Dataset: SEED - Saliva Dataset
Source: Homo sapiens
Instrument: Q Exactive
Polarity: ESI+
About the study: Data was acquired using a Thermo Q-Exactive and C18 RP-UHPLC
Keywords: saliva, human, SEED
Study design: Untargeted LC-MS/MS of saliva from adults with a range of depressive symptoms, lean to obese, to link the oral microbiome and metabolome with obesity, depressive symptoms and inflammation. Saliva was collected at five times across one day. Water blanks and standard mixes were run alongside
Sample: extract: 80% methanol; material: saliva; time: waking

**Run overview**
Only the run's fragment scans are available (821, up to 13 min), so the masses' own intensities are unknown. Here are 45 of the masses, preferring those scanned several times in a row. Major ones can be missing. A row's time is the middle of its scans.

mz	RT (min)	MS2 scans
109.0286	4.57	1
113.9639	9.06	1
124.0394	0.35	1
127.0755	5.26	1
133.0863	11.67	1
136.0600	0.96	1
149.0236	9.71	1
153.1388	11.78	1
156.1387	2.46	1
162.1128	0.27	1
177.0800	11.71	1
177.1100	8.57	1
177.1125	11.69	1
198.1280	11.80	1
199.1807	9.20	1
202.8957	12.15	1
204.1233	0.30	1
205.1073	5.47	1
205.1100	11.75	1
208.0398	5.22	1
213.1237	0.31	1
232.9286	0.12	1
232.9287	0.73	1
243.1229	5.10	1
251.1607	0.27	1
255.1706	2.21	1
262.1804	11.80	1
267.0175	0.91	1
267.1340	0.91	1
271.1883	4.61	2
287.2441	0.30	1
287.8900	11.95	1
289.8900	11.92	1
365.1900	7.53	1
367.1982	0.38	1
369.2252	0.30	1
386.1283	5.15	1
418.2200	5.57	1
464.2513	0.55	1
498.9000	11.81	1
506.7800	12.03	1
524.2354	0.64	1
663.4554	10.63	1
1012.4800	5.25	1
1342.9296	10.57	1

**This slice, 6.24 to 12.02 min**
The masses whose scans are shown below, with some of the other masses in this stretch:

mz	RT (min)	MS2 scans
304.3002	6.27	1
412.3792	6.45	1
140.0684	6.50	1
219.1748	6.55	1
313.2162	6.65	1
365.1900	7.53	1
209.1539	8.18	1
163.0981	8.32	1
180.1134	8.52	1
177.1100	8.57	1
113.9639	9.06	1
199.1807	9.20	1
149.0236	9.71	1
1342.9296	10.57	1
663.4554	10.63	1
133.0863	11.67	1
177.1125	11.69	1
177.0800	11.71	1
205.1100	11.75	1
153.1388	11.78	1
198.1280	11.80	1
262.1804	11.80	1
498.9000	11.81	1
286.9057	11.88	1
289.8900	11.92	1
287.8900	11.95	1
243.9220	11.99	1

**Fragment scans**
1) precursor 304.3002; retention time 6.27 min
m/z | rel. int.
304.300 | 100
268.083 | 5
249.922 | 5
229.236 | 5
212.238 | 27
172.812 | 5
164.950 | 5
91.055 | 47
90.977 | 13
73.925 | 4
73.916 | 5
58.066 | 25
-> [M]+ of C21H38N: Benzododecinium, CCCCCCCCCCCC[N+](C)(C)Cc1ccccc1, or an isomer much like it. (p = 0.92) Class: Benzene and substituted derivatives. A better scan would help confirm this.

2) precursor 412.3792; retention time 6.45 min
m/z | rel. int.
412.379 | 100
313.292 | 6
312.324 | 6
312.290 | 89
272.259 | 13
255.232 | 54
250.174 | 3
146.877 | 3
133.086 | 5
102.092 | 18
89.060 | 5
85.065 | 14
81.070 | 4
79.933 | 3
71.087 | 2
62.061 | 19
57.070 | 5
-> Fragments: 312.290 C19H38NO2+, 255.232 C16H31O2+, 62.061 C2H8NO+. C25H50NO3+; most likely C25H49NO3 as [M+H]+. No structure assigned. (p = 0.87). Class: Fatty Acyls.
Chance of each structure for C25H49NO3 [M+H]+: CCCCCCCCCCCCCC(=O)OCCN1C(C)(C)CC(O)CC1(C)C (in silico) 0.18; none of these 0.82

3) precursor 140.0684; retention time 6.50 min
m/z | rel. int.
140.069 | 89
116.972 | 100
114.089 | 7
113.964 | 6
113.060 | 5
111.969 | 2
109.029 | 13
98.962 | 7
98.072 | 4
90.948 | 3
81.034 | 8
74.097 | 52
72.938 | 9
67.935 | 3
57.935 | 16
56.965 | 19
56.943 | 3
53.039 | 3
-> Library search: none. No formula scored well.

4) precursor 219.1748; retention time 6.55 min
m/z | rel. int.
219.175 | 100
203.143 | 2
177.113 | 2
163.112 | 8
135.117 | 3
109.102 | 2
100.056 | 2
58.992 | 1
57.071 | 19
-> Assigned product ions: 203.143 C14H19O+, 163.112 C11H15O+, 135.117 C10H15+, 109.102 C8H13+, 57.071 C4H9+. C15H23O+; most likely C15H22O as [M+H]+. No structure assigned. (p = 0.91).
Chance of each structure: 3,5-Di-tert-butylbenzaldehyde, CC(C)(C)c1cc(C=O)cc(C(C)(C)C)c1 as [M+H]+ 0.35; 3,5-Di-tert-butyl-4-hydroxybenzyl alcohol, CC(C)(C)c1cc(CO)cc(C(C)(C)C)c1O as [M+H-H2O]+ 0.08; none of these 0.57

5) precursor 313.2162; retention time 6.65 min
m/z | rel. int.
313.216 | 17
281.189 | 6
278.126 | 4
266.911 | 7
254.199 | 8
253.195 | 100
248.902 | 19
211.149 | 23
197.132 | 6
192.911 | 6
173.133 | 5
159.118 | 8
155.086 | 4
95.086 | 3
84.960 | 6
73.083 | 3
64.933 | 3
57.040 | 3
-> Best ion formula, uncertain: C21H29O2+. A better scan would help confirm this. (p = 0.81).
Chance of each structure for C21H30O3 [M+H-H2O]+: COC(=O)C1(C)CCCC2(C)c3ccc(C(C)C)cc3C(O)CC12 0.34; none of these 0.66

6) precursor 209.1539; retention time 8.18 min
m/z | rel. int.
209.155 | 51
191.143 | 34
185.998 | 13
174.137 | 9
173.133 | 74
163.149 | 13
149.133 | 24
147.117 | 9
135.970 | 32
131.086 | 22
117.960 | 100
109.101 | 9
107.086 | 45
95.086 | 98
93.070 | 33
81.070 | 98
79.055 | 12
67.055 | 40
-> Assigned ions: 173.133 C13H17+, 107.086 C8H11+, 95.086 C7H11+, 81.070 C6H9+. The ion is C13H21O2+. (p = 1.00)

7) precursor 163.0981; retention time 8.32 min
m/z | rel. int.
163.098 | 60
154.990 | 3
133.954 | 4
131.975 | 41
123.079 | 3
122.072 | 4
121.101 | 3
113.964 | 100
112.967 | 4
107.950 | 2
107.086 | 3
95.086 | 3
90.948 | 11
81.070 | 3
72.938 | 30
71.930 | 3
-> Best ion formula, uncertain: C8H11N4+. This spectrum alone may not be enough to confirm it. Some main peaks are unassigned, so the spectrum may be mixed.

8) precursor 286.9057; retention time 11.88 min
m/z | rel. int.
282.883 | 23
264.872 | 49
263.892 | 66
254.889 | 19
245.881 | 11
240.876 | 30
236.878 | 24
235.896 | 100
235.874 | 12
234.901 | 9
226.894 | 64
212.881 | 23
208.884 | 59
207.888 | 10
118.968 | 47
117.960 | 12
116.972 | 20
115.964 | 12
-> Reads as inorganic or metal-containing ion. (p = 0.80)

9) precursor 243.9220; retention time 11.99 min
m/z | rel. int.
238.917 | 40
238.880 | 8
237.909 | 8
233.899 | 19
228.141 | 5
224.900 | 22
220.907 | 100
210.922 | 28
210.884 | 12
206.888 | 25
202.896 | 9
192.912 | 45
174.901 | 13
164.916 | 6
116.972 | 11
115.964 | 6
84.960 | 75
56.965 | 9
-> Reads as inorganic or metal-containing ion. (p = 0.80)

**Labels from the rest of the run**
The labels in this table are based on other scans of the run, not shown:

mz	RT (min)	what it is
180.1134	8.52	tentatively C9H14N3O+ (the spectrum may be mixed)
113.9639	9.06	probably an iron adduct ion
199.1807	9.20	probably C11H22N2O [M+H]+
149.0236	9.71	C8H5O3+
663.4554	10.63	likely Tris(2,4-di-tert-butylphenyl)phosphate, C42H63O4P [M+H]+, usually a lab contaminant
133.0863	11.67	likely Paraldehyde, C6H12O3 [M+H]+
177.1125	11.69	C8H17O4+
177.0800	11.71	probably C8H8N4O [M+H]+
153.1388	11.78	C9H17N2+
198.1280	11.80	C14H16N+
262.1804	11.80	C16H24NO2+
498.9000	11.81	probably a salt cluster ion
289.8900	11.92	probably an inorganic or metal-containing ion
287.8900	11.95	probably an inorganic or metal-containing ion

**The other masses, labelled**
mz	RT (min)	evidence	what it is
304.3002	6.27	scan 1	likely Benzododecinium or an isomer, C21H38N [M]+, usually a lab contaminant
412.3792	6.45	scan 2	probably C25H49NO3 [M+H]+
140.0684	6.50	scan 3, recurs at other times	unknown (perhaps background, or a peak's tail)
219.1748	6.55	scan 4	probably C15H22O [M+H]+
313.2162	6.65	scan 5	tentatively C21H29O2+
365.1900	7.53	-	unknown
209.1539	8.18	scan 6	C13H21O2+
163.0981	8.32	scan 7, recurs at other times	tentatively C8H11N4+ (the spectrum may be mixed) (perhaps background, or a peak's tail)
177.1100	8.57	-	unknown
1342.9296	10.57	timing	probably [2M+NH4]+ of the molecule that gives 663.4554 (likely Tris(2,4-di-tert-butylphenyl)phosphate), usually a lab contaminant
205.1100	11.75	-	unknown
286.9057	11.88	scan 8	probably an inorganic or metal-containing ion
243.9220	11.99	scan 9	probably an inorganic or metal-containing ion

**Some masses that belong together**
- At 10.63 min, 2 masses probably come from one molecule, likely Tris(2,4-di-tert-butylphenyl)phosphate (C42H63O4P), usually a lab contaminant: 663.4554 [M+H]+ and 1342.9296 [2M+NH4]+.